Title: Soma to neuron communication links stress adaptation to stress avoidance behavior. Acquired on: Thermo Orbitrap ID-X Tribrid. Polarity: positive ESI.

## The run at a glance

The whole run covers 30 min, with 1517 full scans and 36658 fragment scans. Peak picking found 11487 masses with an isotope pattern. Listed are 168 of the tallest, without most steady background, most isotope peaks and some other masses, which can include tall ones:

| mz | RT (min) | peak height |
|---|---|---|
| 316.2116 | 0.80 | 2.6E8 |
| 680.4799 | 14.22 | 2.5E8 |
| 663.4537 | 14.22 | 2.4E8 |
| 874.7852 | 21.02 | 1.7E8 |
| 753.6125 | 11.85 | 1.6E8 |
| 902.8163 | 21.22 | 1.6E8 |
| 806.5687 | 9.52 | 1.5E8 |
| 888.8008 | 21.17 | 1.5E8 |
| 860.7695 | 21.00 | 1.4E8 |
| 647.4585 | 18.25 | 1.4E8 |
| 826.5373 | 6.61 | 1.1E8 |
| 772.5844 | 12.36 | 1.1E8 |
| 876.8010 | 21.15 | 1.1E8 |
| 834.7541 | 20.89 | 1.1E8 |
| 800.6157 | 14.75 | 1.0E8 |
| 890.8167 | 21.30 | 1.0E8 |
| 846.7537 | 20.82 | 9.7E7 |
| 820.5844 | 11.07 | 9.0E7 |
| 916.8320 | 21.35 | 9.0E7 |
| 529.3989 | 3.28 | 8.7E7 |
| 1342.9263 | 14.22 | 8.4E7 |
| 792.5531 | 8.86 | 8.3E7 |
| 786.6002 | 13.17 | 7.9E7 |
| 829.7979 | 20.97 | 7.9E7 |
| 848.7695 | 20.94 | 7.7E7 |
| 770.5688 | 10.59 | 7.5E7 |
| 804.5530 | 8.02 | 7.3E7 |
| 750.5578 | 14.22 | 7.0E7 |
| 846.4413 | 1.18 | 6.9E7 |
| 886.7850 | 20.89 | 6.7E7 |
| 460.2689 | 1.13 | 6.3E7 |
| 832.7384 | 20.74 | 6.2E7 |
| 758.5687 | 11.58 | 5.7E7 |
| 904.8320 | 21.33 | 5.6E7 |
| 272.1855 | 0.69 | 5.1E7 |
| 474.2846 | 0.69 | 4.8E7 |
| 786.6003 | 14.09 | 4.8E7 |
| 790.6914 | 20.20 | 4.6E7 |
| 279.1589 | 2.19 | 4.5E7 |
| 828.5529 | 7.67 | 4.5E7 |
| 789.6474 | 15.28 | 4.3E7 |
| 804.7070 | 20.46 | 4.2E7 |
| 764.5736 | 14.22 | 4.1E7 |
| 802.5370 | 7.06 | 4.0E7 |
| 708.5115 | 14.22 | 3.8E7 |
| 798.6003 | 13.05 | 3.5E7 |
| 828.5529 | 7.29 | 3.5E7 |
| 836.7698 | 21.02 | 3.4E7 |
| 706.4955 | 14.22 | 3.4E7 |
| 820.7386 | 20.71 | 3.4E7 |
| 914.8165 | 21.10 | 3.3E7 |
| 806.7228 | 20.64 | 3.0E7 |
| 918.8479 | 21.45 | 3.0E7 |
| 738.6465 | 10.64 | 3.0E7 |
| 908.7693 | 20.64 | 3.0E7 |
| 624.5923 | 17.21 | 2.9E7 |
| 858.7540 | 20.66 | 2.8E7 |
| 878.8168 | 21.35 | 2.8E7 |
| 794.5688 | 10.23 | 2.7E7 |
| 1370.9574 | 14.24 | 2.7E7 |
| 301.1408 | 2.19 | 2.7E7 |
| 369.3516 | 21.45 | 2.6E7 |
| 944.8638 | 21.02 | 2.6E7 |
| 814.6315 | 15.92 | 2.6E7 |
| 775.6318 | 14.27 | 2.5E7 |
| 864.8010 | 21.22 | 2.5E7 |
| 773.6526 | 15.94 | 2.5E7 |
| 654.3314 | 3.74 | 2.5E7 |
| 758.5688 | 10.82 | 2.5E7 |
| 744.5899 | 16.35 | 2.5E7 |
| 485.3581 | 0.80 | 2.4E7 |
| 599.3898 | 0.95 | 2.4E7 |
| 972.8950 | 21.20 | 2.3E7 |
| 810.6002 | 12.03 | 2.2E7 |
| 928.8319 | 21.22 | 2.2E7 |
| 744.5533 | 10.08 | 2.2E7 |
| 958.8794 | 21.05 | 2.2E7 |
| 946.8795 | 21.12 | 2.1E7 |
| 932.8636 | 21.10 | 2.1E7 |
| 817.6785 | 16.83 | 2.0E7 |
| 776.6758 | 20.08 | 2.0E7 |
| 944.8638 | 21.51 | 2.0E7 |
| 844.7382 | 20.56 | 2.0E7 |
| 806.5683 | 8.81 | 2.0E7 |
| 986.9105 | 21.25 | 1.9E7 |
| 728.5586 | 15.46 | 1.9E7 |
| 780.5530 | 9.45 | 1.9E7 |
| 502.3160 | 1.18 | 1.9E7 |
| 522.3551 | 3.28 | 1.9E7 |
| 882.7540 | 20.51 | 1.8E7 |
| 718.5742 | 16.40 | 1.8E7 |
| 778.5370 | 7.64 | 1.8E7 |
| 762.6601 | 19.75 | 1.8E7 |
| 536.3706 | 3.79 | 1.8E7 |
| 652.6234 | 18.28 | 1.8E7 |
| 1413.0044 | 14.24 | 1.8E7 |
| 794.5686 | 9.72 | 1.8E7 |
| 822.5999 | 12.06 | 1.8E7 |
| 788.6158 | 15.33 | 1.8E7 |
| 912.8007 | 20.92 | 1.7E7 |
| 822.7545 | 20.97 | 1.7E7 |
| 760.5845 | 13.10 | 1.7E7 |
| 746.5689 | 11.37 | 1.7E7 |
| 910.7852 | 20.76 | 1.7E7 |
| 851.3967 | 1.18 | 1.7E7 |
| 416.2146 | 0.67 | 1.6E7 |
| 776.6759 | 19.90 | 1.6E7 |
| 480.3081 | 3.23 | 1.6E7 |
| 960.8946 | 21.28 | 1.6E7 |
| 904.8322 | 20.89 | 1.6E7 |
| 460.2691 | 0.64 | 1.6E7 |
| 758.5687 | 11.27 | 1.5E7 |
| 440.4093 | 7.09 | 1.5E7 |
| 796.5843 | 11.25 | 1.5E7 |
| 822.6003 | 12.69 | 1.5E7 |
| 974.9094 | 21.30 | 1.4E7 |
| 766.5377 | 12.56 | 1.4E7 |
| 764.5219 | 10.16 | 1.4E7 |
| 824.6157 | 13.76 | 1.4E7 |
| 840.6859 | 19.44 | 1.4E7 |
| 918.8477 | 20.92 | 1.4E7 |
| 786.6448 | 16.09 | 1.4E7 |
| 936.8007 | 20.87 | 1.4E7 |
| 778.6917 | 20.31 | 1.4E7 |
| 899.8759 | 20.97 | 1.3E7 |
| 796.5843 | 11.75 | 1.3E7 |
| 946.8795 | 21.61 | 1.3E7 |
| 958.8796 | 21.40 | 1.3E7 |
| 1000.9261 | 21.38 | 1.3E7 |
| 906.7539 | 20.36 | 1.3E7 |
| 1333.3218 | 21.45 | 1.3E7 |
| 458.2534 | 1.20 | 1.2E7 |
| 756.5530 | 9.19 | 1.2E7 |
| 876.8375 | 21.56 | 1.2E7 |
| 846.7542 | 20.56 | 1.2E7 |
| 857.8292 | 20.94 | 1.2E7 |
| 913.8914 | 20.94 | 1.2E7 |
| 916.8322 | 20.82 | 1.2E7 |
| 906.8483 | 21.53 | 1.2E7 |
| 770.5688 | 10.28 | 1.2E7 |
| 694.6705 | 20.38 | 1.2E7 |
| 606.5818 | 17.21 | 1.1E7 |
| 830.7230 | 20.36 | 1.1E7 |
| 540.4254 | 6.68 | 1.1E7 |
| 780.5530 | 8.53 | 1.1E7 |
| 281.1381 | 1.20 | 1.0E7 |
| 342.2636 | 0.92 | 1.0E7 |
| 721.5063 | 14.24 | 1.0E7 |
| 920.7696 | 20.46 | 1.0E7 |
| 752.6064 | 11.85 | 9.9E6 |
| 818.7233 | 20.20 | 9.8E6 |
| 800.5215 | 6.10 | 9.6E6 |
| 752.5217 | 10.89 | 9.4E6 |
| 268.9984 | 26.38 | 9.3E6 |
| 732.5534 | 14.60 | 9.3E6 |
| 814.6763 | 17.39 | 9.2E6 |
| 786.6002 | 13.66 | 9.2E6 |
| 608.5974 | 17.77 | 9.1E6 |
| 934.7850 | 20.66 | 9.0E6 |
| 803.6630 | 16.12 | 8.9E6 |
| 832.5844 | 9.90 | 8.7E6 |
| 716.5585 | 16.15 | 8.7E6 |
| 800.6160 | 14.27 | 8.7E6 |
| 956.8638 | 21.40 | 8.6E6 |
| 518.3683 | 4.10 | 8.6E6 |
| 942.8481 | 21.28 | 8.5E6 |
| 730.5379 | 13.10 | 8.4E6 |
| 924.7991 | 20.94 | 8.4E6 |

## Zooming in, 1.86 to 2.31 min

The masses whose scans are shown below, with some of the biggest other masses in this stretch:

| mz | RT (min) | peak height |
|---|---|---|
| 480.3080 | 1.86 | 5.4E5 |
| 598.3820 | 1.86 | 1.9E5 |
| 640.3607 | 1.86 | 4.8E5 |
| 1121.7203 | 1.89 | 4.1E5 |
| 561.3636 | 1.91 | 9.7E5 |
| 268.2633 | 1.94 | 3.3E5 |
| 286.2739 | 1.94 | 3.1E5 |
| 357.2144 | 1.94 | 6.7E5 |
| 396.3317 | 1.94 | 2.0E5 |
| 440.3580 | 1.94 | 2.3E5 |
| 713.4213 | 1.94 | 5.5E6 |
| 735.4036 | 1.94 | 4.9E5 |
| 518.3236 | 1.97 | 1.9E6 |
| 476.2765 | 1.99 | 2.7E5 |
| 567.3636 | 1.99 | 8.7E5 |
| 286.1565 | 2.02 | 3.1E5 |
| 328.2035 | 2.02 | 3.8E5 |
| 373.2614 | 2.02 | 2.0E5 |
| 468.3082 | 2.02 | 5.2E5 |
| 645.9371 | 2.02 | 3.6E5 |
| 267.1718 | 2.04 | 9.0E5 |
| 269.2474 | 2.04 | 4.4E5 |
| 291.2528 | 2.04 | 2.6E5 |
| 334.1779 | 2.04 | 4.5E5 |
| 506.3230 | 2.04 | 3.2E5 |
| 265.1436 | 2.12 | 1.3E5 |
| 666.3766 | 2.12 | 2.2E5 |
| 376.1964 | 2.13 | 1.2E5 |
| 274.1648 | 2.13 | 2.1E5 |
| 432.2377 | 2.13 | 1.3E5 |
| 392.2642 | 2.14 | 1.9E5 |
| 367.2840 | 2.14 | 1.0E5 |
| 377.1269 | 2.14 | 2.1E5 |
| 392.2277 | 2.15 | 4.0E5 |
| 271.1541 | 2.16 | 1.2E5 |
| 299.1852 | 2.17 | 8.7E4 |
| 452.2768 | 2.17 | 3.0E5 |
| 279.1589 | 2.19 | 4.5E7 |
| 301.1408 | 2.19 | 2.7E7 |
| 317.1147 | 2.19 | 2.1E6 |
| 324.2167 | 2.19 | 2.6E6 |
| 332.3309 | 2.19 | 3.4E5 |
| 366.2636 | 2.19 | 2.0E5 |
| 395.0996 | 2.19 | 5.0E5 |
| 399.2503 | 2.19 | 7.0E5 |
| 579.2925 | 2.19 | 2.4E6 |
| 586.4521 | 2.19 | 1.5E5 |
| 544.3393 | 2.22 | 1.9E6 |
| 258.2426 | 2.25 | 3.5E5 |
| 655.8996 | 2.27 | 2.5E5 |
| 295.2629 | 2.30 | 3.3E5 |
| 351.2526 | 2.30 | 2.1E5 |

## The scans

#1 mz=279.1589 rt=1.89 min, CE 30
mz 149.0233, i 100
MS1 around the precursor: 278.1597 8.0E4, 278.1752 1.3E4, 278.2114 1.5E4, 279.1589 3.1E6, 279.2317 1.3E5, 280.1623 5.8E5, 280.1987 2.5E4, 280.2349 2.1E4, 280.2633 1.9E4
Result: [M+H]+ of C16H22O4; a weak lead is Dibutyl phthalate, CCCCOC(=O)c1ccccc1C(=O)OCCCC or something close to it. Likely class: Benzene and substituted derivatives.
Chance of each structure for C16H22O4 [M+H]+: Dibutyl phthalate, CCCCOC(=O)c1ccccc1C(=O)OCCCC: 0.32 | Butyl isobutyl phthalate, CCCCOC(=O)c1ccccc1C(=O)OCC(C)C: 0.08 | Octyl hydrogen phthalate, CCCCCCCCOC(=O)c1ccccc1C(=O)O: 0.06 | Diisobutyl phthalate, CC(C)COC(=O)c1ccccc1C(=O)OCC(C)C: 0.04 | not listed: 0.50
Peak formulas, by exact mass: 149.0233 C8H5O3+

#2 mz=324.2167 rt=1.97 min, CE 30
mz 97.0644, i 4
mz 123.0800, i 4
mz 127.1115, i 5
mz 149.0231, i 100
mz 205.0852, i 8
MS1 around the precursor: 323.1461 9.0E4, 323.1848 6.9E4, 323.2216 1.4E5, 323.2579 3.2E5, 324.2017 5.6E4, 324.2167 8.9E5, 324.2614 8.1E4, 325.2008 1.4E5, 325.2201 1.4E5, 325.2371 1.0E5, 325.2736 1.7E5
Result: Composition C18H30NO4+; not identified further. Likely class: Benzene and substituted derivatives.
Peak formulas, by exact mass: 149.0231 C8H5O3+ | 127.1115 C8H15O+ | 123.0800 C8H11O+ | 97.0644 C6H9O+

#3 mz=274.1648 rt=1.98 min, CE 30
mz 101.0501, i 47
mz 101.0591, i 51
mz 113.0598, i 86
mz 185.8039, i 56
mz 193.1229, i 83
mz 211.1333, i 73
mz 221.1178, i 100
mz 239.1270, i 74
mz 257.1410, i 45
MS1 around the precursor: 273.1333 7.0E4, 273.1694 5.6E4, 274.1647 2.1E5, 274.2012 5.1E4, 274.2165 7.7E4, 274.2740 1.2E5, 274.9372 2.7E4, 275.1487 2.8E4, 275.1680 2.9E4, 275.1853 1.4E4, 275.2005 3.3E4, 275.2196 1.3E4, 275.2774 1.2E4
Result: Likely formula C13H20O5 ([M+NH4]+, ion C13H24NO5+).
Peak formulas, by exact mass: 239.1270 C13H19O4+ (loss of H2O + NH3) | 221.1178 C13H17O3+ (loss of 2 H2O + NH3) | 211.1333 C12H19O3+ (loss of CH5NO2) | 193.1229 C12H17O2+ | 113.0598 C6H9O2+ | 101.0591 C5H9O2+

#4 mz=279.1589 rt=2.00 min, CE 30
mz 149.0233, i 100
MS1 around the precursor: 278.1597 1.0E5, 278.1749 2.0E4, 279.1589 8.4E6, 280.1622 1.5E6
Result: [M+H]+ of C16H22O4; a weak lead is Dibutyl phthalate, CCCCOC(=O)c1ccccc1C(=O)OCCCC or something close to it. Likely class: Benzene and substituted derivatives.
Peak formulas, by exact mass: 149.0233 C8H5O3+

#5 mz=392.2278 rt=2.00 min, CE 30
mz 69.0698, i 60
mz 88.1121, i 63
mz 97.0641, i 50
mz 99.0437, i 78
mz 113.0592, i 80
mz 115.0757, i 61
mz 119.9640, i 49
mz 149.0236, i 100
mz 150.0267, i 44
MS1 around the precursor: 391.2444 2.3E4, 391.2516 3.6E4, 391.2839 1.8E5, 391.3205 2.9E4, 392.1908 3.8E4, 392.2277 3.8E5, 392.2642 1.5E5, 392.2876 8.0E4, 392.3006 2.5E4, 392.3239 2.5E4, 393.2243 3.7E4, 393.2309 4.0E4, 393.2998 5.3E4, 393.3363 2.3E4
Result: Best ion formula, uncertain: C18H34NO8+.
Peak formulas, by exact mass: 149.0236 C8H5O3+ | 115.0757 C6H11O2+ | 113.0592 C6H9O2+ | 99.0437 C5H7O2+ | 97.0641 C6H9O+ | 88.1121 C5H14N+ | 69.0698 C5H9+

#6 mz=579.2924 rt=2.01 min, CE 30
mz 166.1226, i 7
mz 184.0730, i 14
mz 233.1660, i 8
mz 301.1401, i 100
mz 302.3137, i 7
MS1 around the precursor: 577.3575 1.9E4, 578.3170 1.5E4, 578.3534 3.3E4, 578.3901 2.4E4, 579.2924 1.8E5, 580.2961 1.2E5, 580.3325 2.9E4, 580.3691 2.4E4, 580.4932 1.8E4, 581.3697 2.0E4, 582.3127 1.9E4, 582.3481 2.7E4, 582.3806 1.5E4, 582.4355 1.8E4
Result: Comes out with scan 1, and the two masses fit one molecule, C16H22O4, as [M+H]+ there and [2M+Na]+ here. So this ion is probably C32H44NaO8+.
Peak formulas, by exact mass: 301.1401 C16H22NaO4+

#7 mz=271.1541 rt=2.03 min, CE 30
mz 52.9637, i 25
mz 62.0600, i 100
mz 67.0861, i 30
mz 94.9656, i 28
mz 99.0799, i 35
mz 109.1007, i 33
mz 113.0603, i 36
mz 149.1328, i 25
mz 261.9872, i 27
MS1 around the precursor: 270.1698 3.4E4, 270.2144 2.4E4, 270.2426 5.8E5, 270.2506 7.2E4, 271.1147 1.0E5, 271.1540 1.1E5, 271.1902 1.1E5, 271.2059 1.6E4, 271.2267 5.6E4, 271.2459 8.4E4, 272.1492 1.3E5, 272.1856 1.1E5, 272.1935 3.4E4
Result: Best ion formula, uncertain: C14H23O5+. Another ion of the same compound would help confirm this. Much of the strong signal is not assigned to this ion. The spectrum may be mixed.

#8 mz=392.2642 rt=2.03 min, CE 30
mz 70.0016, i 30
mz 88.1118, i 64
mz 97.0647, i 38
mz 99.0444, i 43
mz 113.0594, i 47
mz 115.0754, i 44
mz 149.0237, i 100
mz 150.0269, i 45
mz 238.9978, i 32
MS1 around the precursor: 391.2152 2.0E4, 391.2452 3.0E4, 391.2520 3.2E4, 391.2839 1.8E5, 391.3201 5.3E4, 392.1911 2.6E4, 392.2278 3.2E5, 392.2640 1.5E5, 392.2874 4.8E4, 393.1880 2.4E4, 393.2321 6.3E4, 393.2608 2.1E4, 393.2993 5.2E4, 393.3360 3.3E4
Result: Best ion formula, uncertain: C19H38NO7+. The spectrum may be mixed.
Peak formulas, by exact mass: 149.0237 C8H5O3+ | 115.0754 C6H11O2+ | 113.0594 C6H9O2+ | 99.0444 C5H7O2+ | 97.0647 C6H9O+ | 88.1118 C5H14N+

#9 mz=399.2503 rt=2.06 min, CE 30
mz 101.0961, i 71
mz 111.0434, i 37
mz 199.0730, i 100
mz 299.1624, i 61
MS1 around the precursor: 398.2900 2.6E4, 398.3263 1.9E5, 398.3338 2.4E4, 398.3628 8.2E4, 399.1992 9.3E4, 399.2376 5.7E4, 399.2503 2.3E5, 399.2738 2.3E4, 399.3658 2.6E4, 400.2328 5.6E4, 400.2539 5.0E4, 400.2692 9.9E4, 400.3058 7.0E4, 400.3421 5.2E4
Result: [M+H]+ of C18H39O7P; a weak lead is Tri(butoxyethyl)phosphate, CCCCOCCOP(=O)(OCCOCCCC)OCCOCCCC or something close to it. Likely class: Organic phosphoric acids and derivatives. The spectrum may be mixed.
Chance of each structure for C18H39O7P [M+H]+: Tri(butoxyethyl)phosphate, CCCCOCCOP(=O)(OCCOCCCC)OCCOCCCC: 0.36 | tris[1-(2-methylpropoxy)ethyl] phosphate, CC(C)COC(C)OP(=O)(OC(C)OCC(C)C)OC(C)OCC(C)C: 0.04 | not listed: 0.60
Peak formulas, by exact mass: 199.0730 C6H16O5P+ | 111.0434 C6H7O2+ | 101.0961 C6H13O+

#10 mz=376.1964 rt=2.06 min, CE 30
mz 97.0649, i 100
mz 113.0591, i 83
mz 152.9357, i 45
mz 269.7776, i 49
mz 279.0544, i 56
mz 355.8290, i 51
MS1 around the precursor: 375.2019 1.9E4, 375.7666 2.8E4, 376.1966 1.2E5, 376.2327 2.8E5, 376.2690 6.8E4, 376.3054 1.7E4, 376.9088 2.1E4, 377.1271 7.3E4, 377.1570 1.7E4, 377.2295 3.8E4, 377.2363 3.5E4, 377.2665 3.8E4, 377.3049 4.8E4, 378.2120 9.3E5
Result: Best ion formula, uncertain: C17H30NO8+. A better scan would help confirm this. Much of the strong signal is not assigned to this ion. The spectrum may be mixed.

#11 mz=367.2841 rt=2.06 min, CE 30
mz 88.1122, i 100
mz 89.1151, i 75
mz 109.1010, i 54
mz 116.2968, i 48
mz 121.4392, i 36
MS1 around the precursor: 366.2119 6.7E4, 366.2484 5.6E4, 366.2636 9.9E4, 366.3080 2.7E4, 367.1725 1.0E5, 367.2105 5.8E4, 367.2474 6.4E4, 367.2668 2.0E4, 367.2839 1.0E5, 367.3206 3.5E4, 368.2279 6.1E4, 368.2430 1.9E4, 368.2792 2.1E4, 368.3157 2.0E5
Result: Best ion formula, uncertain: C22H39O4+. Another ion of the same compound would help confirm this. Much of the strong signal is not assigned to this ion. The spectrum may be mixed.

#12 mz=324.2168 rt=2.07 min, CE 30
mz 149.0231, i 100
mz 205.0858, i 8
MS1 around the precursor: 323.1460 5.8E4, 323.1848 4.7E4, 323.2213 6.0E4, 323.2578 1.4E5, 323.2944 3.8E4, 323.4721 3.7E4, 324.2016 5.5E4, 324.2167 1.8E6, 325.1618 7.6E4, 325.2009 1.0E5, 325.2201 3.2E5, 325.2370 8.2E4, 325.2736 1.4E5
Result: Composition C18H30NO4+; not identified further. Likely class: Benzene and substituted derivatives.
Peak formulas, by exact mass: 149.0231 C8H5O3+

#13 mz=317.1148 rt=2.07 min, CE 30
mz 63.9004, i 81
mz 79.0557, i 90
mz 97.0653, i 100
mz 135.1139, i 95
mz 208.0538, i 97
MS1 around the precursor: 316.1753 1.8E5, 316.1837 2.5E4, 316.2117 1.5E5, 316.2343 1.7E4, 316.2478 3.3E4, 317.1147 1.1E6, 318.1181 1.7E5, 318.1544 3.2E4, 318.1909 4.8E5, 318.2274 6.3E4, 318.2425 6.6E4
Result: Elutes with scan 1, and together they fit one molecule, C16H22O4, as [M+H]+ there and [M+K]+ here. The ion is then C16H22KO4+.

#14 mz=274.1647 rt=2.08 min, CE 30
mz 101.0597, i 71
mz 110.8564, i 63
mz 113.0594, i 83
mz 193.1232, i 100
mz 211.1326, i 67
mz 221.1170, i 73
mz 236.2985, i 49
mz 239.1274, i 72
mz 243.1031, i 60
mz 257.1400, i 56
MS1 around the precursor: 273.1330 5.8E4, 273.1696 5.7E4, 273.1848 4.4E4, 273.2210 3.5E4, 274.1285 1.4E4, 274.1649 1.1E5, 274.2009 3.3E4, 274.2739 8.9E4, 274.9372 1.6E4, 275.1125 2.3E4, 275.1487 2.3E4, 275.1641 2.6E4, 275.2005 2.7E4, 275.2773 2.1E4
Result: Likely formula C13H20O5 ([M+NH4]+, ion C13H24NO5+). The spectrum may be mixed.
Peak formulas, by exact mass: 239.1274 C13H19O4+ (loss of H2O + NH3) | 221.1170 C13H17O3+ (loss of 2 H2O + NH3) | 211.1326 C12H19O3+ (loss of CH5NO2) | 113.0594 C6H9O2+ | 101.0597 C5H9O2+

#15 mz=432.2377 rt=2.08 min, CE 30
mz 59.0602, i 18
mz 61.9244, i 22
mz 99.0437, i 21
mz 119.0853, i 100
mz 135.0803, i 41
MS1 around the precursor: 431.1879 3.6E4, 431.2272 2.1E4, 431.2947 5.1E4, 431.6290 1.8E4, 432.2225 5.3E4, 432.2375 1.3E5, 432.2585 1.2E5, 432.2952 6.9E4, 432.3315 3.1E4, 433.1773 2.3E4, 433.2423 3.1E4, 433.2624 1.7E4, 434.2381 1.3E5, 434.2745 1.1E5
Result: Best ion formula, uncertain: C24H34NO6+. The spectrum may be mixed.
Peak formulas, by exact mass: 135.0803 C9H11O+ | 119.0853 C9H11+ | 99.0437 C5H7O2+

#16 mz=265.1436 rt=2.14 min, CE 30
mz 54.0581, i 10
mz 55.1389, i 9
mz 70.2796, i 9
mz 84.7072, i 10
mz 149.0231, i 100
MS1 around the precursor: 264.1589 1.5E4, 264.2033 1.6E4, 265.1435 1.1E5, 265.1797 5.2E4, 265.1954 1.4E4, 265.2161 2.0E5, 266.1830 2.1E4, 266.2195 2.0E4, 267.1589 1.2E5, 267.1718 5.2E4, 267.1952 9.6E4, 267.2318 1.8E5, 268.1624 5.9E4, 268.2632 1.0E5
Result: Best ion formula, uncertain: C15H21O4+. Another ion of the same compound would help confirm this. The spectrum may be mixed.
Peak formulas, by exact mass: 149.0231 C8H5O3+

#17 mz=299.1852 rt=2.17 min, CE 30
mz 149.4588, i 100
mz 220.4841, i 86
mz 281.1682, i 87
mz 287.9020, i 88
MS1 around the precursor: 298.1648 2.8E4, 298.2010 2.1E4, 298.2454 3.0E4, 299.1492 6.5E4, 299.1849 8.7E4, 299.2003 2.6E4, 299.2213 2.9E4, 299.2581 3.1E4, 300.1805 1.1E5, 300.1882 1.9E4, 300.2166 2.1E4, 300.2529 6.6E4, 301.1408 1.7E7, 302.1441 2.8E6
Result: Best ion formula, uncertain: C16H27O5+. Another ion of the same compound would help confirm this. Much of the strong signal is not assigned to this ion. The spectrum may be mixed.

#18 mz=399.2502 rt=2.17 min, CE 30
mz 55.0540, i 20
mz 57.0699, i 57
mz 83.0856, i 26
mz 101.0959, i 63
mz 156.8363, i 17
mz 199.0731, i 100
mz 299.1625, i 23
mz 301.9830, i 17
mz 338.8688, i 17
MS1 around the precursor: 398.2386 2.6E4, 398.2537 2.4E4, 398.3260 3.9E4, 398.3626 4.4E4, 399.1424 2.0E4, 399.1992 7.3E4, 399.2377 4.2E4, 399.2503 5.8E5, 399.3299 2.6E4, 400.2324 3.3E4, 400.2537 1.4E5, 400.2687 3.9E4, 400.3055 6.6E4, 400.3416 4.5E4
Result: C18H39O7P, seen as [M+H]+; assigned to Tri(butoxyethyl)phosphate, CCCCOCCOP(=O)(OCCOCCCC)OCCOCCCC. Likely class: Organic phosphoric acids and derivatives.
Chance of each structure for C18H39O7P [M+H]+: Tri(butoxyethyl)phosphate, CCCCOCCOP(=O)(OCCOCCCC)OCCOCCCC: 0.94 | not listed: 0.06
Peak formulas, by exact mass: 199.0731 C6H16O5P+ | 101.0959 C6H13O+ (*CCOCCCC) | 83.0856 C6H11+ | 57.0699 C4H9+ (*CCCC) | 55.0540 C4H7+

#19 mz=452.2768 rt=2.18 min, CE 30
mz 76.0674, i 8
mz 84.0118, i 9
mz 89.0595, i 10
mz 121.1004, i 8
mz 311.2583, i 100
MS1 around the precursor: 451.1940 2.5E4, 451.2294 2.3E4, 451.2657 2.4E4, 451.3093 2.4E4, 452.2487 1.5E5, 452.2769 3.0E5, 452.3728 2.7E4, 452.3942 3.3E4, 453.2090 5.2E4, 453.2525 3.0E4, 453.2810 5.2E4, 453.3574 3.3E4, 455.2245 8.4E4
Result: LPE 16:1, C21H42NO7P, [M+H]+; lysophosphatidylethanolamine by its class-specific fragments.
Peak formulas, by exact mass: 311.2583 C19H35O3+ | 121.1004 C9H13+ | 89.0595 C4H9O2+

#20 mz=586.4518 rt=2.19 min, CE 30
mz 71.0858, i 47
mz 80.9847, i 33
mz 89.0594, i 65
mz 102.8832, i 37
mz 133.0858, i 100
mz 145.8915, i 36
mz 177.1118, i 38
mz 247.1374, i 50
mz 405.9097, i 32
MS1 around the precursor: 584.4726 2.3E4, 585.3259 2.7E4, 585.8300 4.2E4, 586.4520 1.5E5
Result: Likely formula C29H60O10 ([M+NH4]+, ion C29H64NO10+).
Chance of each structure for C29H60O10 [M+NH4]+: CCCCCCCCCCCOCCOCCOCCOCCOCCOCCOCCOCCOCCO: 0.43 | CCCCCCOCCOCCOCCOCCOCCOCCOCCOCCOCCOCCCCC: 0.04 | not listed: 0.53
Peak formulas, by exact mass: 177.1118 C8H17O4+ | 133.0858 C6H13O3+ | 89.0594 C4H9O2+ | 71.0858 C5H11+

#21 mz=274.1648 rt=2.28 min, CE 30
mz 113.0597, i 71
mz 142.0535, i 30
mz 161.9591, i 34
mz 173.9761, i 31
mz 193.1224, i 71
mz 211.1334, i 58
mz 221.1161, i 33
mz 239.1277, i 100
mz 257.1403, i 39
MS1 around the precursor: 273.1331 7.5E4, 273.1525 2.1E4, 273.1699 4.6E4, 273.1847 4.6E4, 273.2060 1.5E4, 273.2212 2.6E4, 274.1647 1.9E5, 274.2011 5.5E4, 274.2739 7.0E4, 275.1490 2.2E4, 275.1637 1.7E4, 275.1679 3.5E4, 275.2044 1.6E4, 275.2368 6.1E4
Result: Likely formula C13H20O5 ([M+NH4]+, ion C13H24NO5+).
Peak formulas, by exact mass: 239.1277 C13H19O4+ (loss of H2O + NH3) | 221.1161 C13H17O3+ (loss of 2 H2O + NH3) | 211.1334 C12H19O3+ (loss of CH5NO2) | 193.1224 C12H17O2+ | 113.0597 C6H9O2+

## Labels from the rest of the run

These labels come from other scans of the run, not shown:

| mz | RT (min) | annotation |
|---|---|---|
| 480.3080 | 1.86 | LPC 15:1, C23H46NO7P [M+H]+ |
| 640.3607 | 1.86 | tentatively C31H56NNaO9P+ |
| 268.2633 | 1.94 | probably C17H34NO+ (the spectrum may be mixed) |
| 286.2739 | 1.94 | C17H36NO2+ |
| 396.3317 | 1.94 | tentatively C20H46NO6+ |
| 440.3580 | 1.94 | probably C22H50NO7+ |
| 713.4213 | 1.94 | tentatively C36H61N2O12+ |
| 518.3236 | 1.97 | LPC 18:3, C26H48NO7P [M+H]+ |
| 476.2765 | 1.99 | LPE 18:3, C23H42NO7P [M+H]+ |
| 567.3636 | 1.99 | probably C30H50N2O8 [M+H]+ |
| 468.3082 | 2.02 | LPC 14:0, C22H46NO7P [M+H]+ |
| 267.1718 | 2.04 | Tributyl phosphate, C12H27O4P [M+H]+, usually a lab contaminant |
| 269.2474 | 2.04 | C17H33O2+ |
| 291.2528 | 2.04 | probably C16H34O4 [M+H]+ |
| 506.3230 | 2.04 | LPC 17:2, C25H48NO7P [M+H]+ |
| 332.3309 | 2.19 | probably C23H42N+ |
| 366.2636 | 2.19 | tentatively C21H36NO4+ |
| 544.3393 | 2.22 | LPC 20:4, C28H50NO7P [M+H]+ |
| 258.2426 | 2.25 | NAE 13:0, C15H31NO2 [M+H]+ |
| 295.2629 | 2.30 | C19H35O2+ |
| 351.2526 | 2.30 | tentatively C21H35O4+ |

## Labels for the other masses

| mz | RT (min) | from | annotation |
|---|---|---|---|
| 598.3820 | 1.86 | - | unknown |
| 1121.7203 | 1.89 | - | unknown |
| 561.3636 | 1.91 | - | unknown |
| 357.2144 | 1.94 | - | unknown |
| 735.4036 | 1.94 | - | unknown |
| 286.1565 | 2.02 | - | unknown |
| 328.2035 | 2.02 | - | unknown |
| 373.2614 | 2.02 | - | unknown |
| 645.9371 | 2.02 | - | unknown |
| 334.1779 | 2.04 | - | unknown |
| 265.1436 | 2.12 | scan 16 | tentatively C15H21O4+ (the spectrum may be mixed) |
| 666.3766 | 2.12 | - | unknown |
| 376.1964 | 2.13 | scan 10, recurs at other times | tentatively C17H30NO8+ (the spectrum may be mixed) (perhaps background, or a peak's tail) |
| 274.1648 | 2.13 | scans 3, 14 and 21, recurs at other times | probably C13H20O5 [M+NH4]+ (perhaps background, or a peak's tail) |
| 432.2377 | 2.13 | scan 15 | tentatively C24H34NO6+ (the spectrum may be mixed) |
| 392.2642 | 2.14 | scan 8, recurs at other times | tentatively C19H38NO7+ (the spectrum may be mixed) (perhaps background, or a peak's tail) |
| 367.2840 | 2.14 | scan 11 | tentatively C22H39O4+ (the spectrum may be mixed) |
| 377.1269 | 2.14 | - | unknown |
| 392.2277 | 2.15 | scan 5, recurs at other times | tentatively C18H34NO8+ (perhaps background, or a peak's tail) |
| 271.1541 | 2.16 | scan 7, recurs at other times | tentatively C14H23O5+ (the spectrum may be mixed) (perhaps background, or a peak's tail) |
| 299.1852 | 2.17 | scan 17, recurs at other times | tentatively C16H27O5+ (the spectrum may be mixed) (perhaps background, or a peak's tail) |
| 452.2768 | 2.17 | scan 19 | LPE 16:1, C21H42NO7P [M+H]+ |
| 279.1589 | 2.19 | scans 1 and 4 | tentatively Dibutyl phthalate or an isomer, C16H22O4 [M+H]+, usually a lab contaminant |
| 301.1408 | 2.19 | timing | probably [M+Na]+ of the molecule that gives 279.1589 (tentatively Dibutyl phthalate or an isomer), usually a lab contaminant |
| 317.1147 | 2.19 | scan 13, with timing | probably [M+K]+ of the molecule that gives 279.1589 (tentatively Dibutyl phthalate or an isomer), usually a lab contaminant |
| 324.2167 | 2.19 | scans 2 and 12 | C18H30NO4+ |
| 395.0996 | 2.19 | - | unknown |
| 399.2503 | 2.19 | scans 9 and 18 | Tri(butoxyethyl)phosphate, C18H39O7P [M+H]+, usually a lab contaminant |
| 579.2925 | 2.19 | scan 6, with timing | probably [2M+Na]+ of the molecule that gives 279.1589 (tentatively Dibutyl phthalate or an isomer), usually a lab contaminant |
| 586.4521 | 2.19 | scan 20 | probably C29H60O10 [M+NH4]+ |
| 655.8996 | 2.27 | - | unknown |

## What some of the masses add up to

- At 2.19 min, 4 masses probably come from one molecule, tentatively Dibutyl phthalate or an isomer (C16H22O4), usually a lab contaminant: 279.1589 [M+H]+, 301.1408 [M+Na]+, 317.1147 [M+K]+ and 579.2925 [2M+Na]+.